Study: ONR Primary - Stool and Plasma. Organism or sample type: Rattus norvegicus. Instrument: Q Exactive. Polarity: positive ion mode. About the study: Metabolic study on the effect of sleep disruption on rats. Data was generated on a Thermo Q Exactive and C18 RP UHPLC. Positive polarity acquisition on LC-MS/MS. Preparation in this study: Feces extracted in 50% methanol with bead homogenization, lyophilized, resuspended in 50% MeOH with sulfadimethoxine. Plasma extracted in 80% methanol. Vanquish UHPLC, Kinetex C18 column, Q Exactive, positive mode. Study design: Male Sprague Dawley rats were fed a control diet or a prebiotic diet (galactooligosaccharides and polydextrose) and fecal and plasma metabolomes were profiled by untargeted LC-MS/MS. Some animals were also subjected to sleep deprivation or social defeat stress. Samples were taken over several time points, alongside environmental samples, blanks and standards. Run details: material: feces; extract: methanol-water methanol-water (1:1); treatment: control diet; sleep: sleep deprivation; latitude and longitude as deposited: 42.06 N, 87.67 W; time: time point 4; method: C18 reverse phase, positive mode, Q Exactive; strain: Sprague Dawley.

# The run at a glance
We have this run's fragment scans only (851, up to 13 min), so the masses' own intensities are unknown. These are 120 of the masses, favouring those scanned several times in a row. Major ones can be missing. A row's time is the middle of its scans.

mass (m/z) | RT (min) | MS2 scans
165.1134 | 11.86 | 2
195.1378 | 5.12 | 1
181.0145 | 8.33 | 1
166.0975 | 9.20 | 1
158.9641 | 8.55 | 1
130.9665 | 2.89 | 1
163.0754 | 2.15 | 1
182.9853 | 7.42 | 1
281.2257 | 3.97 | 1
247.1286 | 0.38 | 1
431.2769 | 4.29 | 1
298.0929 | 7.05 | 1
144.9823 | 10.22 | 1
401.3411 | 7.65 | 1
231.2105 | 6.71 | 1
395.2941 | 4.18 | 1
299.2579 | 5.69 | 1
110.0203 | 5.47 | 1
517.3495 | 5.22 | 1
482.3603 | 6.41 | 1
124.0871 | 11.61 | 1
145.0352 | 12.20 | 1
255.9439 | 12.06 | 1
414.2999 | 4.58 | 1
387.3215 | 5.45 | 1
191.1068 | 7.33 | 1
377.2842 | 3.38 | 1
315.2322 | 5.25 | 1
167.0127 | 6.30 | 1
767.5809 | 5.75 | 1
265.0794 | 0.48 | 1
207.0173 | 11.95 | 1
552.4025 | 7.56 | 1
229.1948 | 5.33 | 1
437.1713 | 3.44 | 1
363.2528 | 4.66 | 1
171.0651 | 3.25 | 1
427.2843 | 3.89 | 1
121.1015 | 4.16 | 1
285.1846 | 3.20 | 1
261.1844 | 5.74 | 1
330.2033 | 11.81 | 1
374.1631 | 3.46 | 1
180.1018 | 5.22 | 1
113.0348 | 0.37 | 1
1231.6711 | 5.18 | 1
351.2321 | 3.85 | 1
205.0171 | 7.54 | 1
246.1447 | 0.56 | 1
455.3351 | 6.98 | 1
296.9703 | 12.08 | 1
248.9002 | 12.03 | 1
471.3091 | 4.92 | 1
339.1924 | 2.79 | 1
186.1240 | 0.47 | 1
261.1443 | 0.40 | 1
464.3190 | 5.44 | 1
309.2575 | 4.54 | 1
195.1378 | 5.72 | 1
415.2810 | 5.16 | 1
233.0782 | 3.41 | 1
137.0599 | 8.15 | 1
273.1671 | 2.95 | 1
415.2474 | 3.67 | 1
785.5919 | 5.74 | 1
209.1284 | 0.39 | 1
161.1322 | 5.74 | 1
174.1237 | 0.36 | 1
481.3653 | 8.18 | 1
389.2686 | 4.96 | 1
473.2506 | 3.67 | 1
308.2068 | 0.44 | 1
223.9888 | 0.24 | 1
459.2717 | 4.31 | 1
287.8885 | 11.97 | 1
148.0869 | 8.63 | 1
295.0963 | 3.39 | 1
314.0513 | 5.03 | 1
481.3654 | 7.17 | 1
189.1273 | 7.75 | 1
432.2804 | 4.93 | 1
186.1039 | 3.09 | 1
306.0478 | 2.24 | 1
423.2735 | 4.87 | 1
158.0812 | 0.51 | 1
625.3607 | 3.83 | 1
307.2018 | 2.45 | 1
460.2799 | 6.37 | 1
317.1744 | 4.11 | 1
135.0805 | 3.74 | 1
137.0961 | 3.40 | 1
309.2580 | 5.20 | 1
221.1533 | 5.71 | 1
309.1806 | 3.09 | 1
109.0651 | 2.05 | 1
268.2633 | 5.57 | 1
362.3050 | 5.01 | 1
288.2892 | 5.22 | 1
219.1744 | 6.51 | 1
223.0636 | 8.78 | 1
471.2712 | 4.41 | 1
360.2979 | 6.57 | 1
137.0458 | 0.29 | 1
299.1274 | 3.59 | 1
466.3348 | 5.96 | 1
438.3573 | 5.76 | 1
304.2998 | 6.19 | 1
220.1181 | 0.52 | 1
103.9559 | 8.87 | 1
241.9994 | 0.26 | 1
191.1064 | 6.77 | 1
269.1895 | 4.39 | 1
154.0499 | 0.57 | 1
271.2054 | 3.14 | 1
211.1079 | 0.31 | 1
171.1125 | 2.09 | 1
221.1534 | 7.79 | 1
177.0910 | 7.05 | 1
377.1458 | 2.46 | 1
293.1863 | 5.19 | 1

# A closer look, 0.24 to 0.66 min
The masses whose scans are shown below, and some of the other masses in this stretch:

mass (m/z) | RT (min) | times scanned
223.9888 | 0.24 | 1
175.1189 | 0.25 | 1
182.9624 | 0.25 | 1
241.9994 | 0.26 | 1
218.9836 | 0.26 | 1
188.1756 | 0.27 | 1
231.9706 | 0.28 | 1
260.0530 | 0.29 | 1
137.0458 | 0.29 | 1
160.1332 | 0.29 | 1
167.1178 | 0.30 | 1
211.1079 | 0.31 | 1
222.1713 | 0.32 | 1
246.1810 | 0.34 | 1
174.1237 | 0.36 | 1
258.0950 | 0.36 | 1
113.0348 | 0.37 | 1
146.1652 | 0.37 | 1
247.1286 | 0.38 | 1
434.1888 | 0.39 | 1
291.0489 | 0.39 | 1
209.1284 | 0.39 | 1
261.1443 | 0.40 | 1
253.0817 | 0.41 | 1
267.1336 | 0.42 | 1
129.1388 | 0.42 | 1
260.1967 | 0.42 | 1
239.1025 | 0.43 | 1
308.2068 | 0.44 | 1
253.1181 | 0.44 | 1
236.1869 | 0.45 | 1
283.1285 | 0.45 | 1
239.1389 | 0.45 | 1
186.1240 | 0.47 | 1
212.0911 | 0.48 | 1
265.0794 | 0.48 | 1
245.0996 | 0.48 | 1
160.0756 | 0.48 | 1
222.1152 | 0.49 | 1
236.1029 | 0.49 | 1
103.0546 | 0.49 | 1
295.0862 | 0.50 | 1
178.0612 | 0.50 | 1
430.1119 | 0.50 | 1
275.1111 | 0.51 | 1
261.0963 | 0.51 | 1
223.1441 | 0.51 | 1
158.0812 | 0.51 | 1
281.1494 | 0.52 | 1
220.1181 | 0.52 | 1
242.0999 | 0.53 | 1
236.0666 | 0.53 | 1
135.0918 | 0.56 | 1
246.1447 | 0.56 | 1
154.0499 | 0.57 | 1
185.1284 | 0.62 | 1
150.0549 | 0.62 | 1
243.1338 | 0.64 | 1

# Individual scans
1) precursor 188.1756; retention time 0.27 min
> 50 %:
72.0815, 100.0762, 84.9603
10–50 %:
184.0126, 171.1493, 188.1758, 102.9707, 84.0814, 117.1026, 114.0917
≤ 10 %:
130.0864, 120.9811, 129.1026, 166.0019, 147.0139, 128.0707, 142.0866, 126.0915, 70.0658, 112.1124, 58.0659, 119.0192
Ion C9H22N3O+, likely [M+H]+ of C9H21N3O; structure open. Estimated probability 1.00.
Peak assignments: 188.1758 C9H22N3O+ precursor; 171.1493 C9H19N2O+ (loss of NH3); 129.1026 C6H13N2O+ (loss of C3H9N); 117.1026 C5H13N2O+ (loss of C4H9N); 114.0917 C6H12NO+ (loss of C3H10N2); 100.0762 C5H10NO+ (loss of C4H12N2); 84.0814 C5H10N+ (loss of C4H12N2O); 72.0815 C4H10N+ (loss of C5H12N2O); 70.0658 C4H8N+ (loss of C5H14N2O)
Ranked candidates for C9H21N3O [M+H]+: 23% N1-Acetylspermidine, CC(=O)NCCCNCCCCN; 77% not listed

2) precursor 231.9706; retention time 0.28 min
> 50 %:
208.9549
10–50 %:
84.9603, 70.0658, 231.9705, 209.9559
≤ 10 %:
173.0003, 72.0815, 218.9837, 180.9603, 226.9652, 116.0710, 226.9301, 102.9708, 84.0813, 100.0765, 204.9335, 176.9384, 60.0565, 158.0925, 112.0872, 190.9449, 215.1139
Likely inorganic or metal-containing ion. Estimated probability 0.80.

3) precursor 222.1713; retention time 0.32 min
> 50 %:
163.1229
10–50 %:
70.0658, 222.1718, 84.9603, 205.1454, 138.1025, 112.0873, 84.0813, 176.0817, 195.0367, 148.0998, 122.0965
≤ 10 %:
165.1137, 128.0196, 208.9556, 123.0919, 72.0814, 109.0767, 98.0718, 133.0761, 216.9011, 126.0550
Ion formula C11H20N5+; adduct and structure open. Estimated probability 0.98.
Peak assignments: 222.1718 C11H20N5+ precursor; 205.1454 C11H17N4+ (loss of NH3); 165.1137 C8H13N4+ (loss of C3H7N); 163.1229 C10H15N2+ (loss of CH5N3); 148.0998 C9H12N2+•; 138.1025 C7H12N3+ (loss of C4H8N2); 133.0761 C8H9N2+ (loss of C3H11N3); 123.0919 C7H11N2+ (loss of C4H9N3); 122.0965 C8H12N+ (loss of C3H8N4); 112.0873 C5H10N3+ (loss of C6H10N2); 109.0767 C6H9N2+ (loss of C5H11N3); 98.0718 C4H8N3+ (loss of C7H12N2); 84.0813 C5H10N+ (loss of C6H10N4); 72.0814 C4H10N+ (loss of C7H10N4); 70.0658 C4H8N+ (loss of C7H12N4)

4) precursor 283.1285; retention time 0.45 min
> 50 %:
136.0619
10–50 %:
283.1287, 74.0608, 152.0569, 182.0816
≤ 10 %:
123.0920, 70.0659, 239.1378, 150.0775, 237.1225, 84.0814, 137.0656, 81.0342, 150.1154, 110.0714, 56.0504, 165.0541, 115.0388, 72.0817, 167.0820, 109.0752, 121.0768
Ion formula C13H19N2O5+; adduct and structure open. This scan alone may not settle the call.

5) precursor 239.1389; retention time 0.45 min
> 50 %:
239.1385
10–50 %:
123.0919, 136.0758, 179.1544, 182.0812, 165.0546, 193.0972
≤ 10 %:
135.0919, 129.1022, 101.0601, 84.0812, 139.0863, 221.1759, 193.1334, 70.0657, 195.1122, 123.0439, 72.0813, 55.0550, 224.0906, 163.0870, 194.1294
Tentatively NCCCNC(Cc1ccc(O)cc1)C(=O)O or a related isomer (C12H18N2O3, [M+H]+). Estimated probability 0.51.
Peak assignments: 239.1385 C12H19N2O3+ precursor; 193.1334 C11H17N2O+ (loss of CH2O2); 193.0972 C10H13N2O2+ (loss of C2H6O); 182.0812 C9H12NO3+ (loss of C3H7N); 165.0546 C9H9O3+ (loss of C3H10N2); 163.0870 C9H11N2O+ (loss of C3H8O2); 139.0863 C7H11N2O+ (loss of C5H8O2); 136.0758 C8H10NO+ (loss of C4H9NO2); 135.0919 C8H11N2+ (loss of C4H8O3); 129.1022 C6H13N2O+ (loss of C6H6O2); 123.0919 C7H11N2+ (loss of C5H8O3); 123.0439 C7H7O2+ (loss of C5H12N2O); 101.0601 C5H9O2+ (loss of C7H10N2O); 84.0812 C5H10N+ (loss of C7H9NO3); 72.0813 C4H10N+ (loss of C8H9NO3); 70.0657 C4H8N+ (loss of C8H11NO3); 55.0550 C4H7+ (loss of C8H12N2O3)
Ranked candidates for C12H18N2O3 [M+H]+: 38% NCCCNC(Cc1ccc(O)cc1)C(=O)O; 62% not listed

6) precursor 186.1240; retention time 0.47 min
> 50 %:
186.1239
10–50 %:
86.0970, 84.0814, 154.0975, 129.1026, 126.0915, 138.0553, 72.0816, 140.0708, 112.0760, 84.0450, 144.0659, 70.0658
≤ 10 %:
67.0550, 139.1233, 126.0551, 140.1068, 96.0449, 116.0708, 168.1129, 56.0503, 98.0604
Ion formula probably C8H16N3O2+. This scan alone may not settle the call. Estimated probability 0.68.
Peak assignments: 186.1239 C8H16N3O2+ precursor; 168.1129 C8H14N3O+ (loss of H2O); 154.0975 C7H12N3O+ (loss of CH4O); 140.0708 C7H10NO2+ (loss of CH6N2); 129.1026 C6H13N2O+ (loss of C2H3NO); 126.0915 C7H12NO+ (loss of CH4N2O); 126.0551 C6H8NO2+ (loss of C2H8N2); 116.0708 C5H10NO2+ (loss of C3H6N2); 112.0760 C6H10NO+ (loss of C2H6N2O); 98.0604 C5H8NO+ (loss of C3H8N2O); 96.0449 C5H6NO+ (loss of C3H10N2O); 86.0970 C5H12N+ (loss of C3H4N2O2); 84.0814 C5H10N+ (loss of C3H6N2O2); 84.0450 C4H6NO+ (loss of C4H10N2O); 72.0816 C4H10N+ (loss of C4H6N2O2); 70.0658 C4H8N+ (loss of C4H8N2O2); 67.0550 C5H7+ (loss of C3H9N3O2); 56.0503 C3H6N+ (loss of C5H10N2O2)

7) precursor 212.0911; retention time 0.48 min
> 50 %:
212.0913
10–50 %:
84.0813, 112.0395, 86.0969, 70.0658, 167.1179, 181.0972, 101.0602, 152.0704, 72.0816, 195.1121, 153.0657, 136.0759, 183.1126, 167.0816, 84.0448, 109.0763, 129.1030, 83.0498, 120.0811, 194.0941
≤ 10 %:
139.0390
Ion C10H14NO4+, likely [M+H]+ of C10H13NO4; structure open. This scan alone may not settle the call. Estimated probability 0.76.
Peak assignments: 212.0913 C10H14NO4+ precursor; 152.0704 C8H10NO2+ (loss of C2H4O2); 139.0390 C7H7O3+ (loss of C3H7NO); 136.0759 C8H10NO+ (loss of C2H4O3); 120.0811 C8H10N+ (loss of C2H4O4); 112.0395 C5H6NO2+ (loss of C5H8O2); 101.0602 C5H9O2+ (loss of C5H5NO2); 84.0813 C5H10N+ (loss of C5H4O4); 84.0448 C4H6NO+ (loss of C6H8O3); 83.0498 C5H7O+ (loss of C5H7NO3); 72.0816 C4H10N+ (loss of C6H4O4); 70.0658 C4H8N+ (loss of C6H6O4)
Ranked candidates for C10H13NO4 [M+H]+: 19% 6-Maleimidocaproic acid, O=C(O)CCCCCN1C(=O)C=CC1=O; 81% not listed

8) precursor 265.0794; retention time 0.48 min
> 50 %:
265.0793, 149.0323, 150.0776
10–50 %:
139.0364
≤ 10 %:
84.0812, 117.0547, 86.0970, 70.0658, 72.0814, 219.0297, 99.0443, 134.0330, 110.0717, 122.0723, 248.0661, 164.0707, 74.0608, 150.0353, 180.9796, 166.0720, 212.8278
[M+Na]+ of C10H14N2O5, probably Thymidine, Cc1cn(C2CC(O)C(CO)O2)c(=O)[nH]c1=O. Estimated probability 0.78. Likely class: Pyrimidine nucleosides.
Peak assignments: 265.0793 C10H14N2NaO5+ precursor; 149.0323 C5H6N2NaO2+ (loss of C5H8O3); 139.0364 C5H8NaO3+ (loss of C5H6N2O2); 117.0547 C5H9O3+ from *C1CC(O)C(CO)O1; 84.0812 C5H10N+ (loss of C5H4NNaO5)
Ranked candidates for C10H14N2O5 [M+Na]+: 78% Thymidine, Cc1cn(C2CC(O)C(CO)O2)c(=O)[nH]c1=O; 22% not listed

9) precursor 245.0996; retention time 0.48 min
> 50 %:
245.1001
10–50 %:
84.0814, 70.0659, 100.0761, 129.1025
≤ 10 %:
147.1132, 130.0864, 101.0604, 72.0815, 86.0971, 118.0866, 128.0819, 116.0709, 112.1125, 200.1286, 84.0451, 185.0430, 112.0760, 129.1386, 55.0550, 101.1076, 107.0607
Fragments with one fitting formula: 129.1025 C6H13N2O+, 128.0819 C5H10N3O+, 116.0709 C5H10NO2+, 112.0760 C6H10NO+, 107.0607 C6H7N2+, 101.0604 C5H9O2+, 100.0761 C5H10NO+, 84.0814 C5H10N+.

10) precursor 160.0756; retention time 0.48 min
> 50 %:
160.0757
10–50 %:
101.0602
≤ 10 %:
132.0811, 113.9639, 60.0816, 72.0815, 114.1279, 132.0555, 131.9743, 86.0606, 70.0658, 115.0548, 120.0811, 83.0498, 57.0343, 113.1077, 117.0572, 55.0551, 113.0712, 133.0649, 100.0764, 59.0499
Ion formula probably C10H10NO+.

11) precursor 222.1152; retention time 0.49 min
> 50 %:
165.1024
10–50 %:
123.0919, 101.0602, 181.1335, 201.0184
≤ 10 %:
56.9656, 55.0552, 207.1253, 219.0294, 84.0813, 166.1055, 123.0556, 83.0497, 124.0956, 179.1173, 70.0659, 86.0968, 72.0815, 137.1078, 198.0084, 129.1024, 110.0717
Ion formula C9H20NO3S+; adduct and structure open. This scan alone may not settle the call. Some main peaks are unassigned, so the spectrum may be mixed.

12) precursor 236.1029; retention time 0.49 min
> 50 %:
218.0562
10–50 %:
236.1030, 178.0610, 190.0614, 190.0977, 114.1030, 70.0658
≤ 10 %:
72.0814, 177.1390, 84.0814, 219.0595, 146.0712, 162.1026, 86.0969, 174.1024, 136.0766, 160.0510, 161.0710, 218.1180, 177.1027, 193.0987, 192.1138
Ion formula C11H14N3O3+; adduct and structure open. This scan alone may not settle the call.

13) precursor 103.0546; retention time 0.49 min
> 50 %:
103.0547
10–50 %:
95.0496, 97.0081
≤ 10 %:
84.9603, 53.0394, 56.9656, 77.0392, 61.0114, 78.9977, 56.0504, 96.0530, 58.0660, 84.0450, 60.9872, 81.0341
Ion formula probably C8H7+. Another ion of the same compound would help confirm this.

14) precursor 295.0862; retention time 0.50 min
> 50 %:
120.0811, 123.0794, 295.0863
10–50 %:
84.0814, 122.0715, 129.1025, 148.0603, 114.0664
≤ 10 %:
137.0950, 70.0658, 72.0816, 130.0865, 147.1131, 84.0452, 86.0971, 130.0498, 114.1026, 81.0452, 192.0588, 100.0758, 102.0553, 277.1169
Ion formula probably C12H15N4O3S+. Estimated probability 0.72.
Peak assignments: 295.0863 C12H15N4O3S+ precursor; 130.0865 C6H12NO2+ (loss of C6H3N3OS); 123.0794 C6H9N3+•; 122.0715 C6H8N3+ (loss of C6H7NO3S); 120.0811 C8H10N+ (loss of C4H5N3O3S); 114.0664 C4H8N3O+ (loss of C8H7NO2S); 84.0814 C5H10N+; 84.0452 C4H6NO+; 72.0816 C4H10N+; 70.0658 C4H8N+
Ranked candidates for C12H14N4O3S [M+H]+: 13% Cc1ncc(Cn2c(C)c(CC(=O)O)sc2=O)c(N)n1 (in silico); 87% not listed

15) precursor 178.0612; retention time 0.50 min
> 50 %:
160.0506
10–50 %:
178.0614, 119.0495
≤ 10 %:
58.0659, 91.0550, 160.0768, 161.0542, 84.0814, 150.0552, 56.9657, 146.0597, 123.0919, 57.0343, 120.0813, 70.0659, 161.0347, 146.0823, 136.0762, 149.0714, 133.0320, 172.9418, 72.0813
Ion C8H8N3O2+, likely [M+H]+ of C8H7N3O2; structure open. Estimated probability 0.74.
Peak assignments: 178.0614 C8H8N3O2+ precursor; 160.0506 C8H6N3O+ (loss of H2O); 91.0550 C7H7+ (loss of CHN3O2)

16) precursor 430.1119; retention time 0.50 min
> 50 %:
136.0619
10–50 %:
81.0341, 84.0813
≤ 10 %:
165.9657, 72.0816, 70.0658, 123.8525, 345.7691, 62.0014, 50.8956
Ion formula probably C15H21N5O8P+. Estimated probability 0.70.
Peak assignments: 136.0619 C5H6N5+; 84.0813 C5H10N+; 81.0341 C5H5O+; 72.0816 C4H10N+; 70.0658 C4H8N+

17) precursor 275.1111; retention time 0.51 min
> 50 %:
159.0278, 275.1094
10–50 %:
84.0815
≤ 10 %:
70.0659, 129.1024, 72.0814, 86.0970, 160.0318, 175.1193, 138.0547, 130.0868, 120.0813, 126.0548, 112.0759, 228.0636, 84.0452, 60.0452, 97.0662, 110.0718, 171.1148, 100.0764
Fragments with one fitting formula: 129.1024 C6H13N2O+, 86.0970 C5H12N+, 84.0815 C5H10N+, 72.0814 C4H10N+.

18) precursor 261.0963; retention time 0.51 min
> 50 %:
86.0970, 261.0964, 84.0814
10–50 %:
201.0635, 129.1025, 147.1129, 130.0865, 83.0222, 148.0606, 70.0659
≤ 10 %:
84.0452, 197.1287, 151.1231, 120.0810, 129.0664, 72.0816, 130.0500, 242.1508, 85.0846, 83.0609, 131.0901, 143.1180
Fragments with one fitting formula: 130.0865 C6H12NO2+, 129.1025 C6H13N2O+, 129.0664 C5H9N2O2+, 86.0970 C5H12N+, 84.0814 C5H10N+.

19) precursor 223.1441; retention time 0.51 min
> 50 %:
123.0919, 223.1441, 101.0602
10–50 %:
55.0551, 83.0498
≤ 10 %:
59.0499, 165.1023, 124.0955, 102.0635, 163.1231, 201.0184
Ion formula probably C12H19N2O2+. Estimated probability 0.84.
Peak assignments: 223.1441 C12H19N2O2+ precursor; 165.1023 C9H13N2O+ (loss of C3H6O); 123.0919 C7H11N2+ (loss of C5H8O2); 101.0602 C5H9O2+ (loss of C7H10N2); 83.0498 C5H7O+ (loss of C7H12N2O); 59.0499 C3H7O+ (loss of C9H12N2O); 55.0551 C4H7+ (loss of C8H12N2O2)

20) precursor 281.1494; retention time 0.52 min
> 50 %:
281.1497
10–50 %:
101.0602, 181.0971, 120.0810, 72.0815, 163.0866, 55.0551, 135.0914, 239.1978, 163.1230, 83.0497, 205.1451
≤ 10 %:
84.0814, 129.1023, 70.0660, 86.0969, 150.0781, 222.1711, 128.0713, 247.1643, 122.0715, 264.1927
Ion formula C14H21N2O4+; adduct and structure open. Estimated probability 0.96. Likely class: Carboxylic acids and derivatives. This scan alone may not settle the call.
Peak assignments: 281.1497 C14H21N2O4+ precursor; 181.0971 C9H13N2O2+ (loss of C5H8O2); 163.1230 C10H15N2+ (loss of C4H6O4); 163.0866 C9H11N2O+ (loss of C5H10O3); 135.0914 C8H11N2+ (loss of C6H10O4); 129.1023 C6H13N2O+ (loss of C8H8O3); 128.0713 C6H10NO2+ (loss of C8H11NO2); 120.0810 C8H10N+ (loss of C6H11NO4); 101.0602 C5H9O2+ (loss of C9H12N2O2); 86.0969 C5H12N+ (loss of C9H9NO4); 84.0814 C5H10N+ (loss of C9H11NO4); 83.0497 C5H7O+ (loss of C9H14N2O3); 72.0815 C4H10N+; 70.0660 C4H8N+; 55.0551 C4H7+

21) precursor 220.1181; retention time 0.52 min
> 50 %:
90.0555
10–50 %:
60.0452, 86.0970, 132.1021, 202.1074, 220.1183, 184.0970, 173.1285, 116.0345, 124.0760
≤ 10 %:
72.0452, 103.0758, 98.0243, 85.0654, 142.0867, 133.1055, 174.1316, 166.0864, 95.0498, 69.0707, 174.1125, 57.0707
[M+H]+ of C9H17NO5, probably pantothenic acid, CC(C)(CO)C(O)C(=O)NCCC(=O)O. Estimated probability 0.84.
Peak assignments: 220.1183 C9H18NO5+ precursor; 202.1074 C9H16NO4+ (loss of H2O); 184.0970 C9H14NO3+ (loss of 2 H2O); 142.0867 C7H12NO2+ (loss of C2H6O3); 132.1021 C6H14NO2+ (loss of C3H4O3); 124.0760 C7H10NO+; 116.0345 C4H6NO3+ from *C(=O)NCCC(=O)O; 103.0758 C5H11O2+ from *C(O)C(C)(C)CO; 98.0243 C4H4NO2+; 90.0555 C3H8NO2+ (loss of C6H10O3); 86.0970 C5H12N+ (loss of C4H6O5); 85.0654 C5H9O+ (loss of C4H9NO4); 72.0452 C3H6NO+ (loss of C6H12O4); 60.0452 C2H6NO+ (loss of C7H12O4)
Ranked candidates for C9H17NO5 [M+H]+: 84% pantothenic acid, CC(C)(CO)C(O)C(=O)NCCC(=O)O; 16% not listed

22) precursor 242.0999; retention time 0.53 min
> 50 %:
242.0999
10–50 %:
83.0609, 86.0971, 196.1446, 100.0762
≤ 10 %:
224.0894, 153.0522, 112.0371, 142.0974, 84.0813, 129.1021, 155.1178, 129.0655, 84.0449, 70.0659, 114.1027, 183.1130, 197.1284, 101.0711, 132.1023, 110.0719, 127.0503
Appears at about the same time as scan 21, and together they fit one molecule, C9H17NO5, as [M+H]+ there and [M+Na]+ here. The ion is then C9H17NNaO5+.

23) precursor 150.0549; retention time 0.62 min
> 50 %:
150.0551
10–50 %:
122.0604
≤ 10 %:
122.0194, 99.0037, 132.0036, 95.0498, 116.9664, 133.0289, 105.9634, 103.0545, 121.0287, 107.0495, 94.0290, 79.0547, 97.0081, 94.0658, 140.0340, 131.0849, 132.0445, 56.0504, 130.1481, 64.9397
Ion formula C8H8NO2+; adduct and structure open. Estimated probability 0.99.
Peak assignments: 150.0551 C8H8NO2+ precursor; 133.0289 C8H5O2+ (loss of NH3); 132.0445 C8H6NO+ (loss of H2O); 122.0604 C7H8NO+ (loss of CO); 121.0287 C7H5O2+ (loss of CH3N); 107.0495 C7H7O+ (loss of HNCO); 95.0498 C6H7O+ (loss of C2HNO); 94.0658 C6H8N+ (loss of C2O2); 94.0290 C5H4NO+ (loss of C3H4O); 79.0547 C6H7+ (loss of C2HNO2)

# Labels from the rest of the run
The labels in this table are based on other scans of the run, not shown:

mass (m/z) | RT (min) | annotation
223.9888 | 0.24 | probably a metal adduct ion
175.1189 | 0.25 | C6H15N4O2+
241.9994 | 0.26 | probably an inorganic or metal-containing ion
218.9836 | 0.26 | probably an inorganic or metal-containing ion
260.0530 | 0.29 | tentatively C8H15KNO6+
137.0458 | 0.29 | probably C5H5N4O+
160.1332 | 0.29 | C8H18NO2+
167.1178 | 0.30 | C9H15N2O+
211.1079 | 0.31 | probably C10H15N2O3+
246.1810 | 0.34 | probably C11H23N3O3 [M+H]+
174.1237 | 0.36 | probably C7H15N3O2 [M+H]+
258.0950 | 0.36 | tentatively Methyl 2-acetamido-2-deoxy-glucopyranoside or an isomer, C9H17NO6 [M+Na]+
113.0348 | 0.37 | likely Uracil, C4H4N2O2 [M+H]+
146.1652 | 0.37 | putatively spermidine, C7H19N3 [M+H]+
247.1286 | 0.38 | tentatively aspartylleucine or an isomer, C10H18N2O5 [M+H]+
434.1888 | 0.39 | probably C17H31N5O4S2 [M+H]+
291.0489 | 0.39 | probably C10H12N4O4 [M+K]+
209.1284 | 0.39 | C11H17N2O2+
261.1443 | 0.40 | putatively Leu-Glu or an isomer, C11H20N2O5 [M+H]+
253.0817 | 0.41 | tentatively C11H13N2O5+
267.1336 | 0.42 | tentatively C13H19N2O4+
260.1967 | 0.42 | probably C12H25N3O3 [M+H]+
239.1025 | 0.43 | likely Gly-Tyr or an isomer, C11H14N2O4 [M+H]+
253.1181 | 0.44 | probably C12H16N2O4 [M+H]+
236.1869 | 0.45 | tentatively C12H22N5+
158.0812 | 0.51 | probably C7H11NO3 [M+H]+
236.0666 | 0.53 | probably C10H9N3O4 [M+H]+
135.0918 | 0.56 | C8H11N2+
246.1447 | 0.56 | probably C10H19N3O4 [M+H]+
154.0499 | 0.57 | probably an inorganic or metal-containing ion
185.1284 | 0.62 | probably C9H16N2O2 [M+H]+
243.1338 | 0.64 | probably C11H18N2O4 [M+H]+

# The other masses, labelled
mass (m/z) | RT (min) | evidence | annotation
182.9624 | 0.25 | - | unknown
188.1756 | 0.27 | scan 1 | probably C9H21N3O [M+H]+
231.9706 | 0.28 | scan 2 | probably an inorganic or metal-containing ion
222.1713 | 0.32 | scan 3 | C11H20N5+
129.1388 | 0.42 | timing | probably [M+H-NH3]+ of the molecule that gives 146.1652 (putatively spermidine)
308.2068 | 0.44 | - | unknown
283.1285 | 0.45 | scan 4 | probably C13H19N2O5+
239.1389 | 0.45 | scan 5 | tentatively NCCCNC(Cc1ccc(O)cc1)C(=O)O or an isomer, C12H18N2O3 [M+H]+
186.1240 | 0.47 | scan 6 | tentatively C8H16N3O2+
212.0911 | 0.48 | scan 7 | probably C10H13NO4 [M+H]+
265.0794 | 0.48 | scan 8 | likely Thymidine, C10H14N2O5 [M+Na]+
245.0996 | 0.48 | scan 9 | unknown
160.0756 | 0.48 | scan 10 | tentatively C10H10NO+
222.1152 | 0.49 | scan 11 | probably C9H20NO3S+ (the spectrum may be mixed)
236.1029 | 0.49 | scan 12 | probably C11H14N3O3+
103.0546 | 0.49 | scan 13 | tentatively C8H7+
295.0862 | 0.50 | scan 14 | tentatively C12H15N4O3S+
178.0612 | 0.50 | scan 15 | probably C8H7N3O2 [M+H]+
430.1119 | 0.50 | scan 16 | tentatively C15H21N5O8P+
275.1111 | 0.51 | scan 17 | unknown
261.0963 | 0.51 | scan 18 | unknown
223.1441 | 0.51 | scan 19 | tentatively C12H19N2O2+
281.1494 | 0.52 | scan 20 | probably C14H21N2O4+
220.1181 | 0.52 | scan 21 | likely pantothenic acid, C9H17NO5 [M+H]+
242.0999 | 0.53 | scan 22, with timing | probably [M+Na]+ of the molecule that gives 220.1181 (likely pantothenic acid)
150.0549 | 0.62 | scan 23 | C8H8NO2+

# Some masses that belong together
- At 0.37 min, 2 masses probably come from one molecule, putatively spermidine (C7H19N3): 146.1652 [M+H]+ and 129.1388 [M+H-NH3]+.
- At 0.52 min, 2 masses probably come from one molecule, likely pantothenic acid (C9H17NO5): 220.1181 [M+H]+ and 242.0999 [M+Na]+.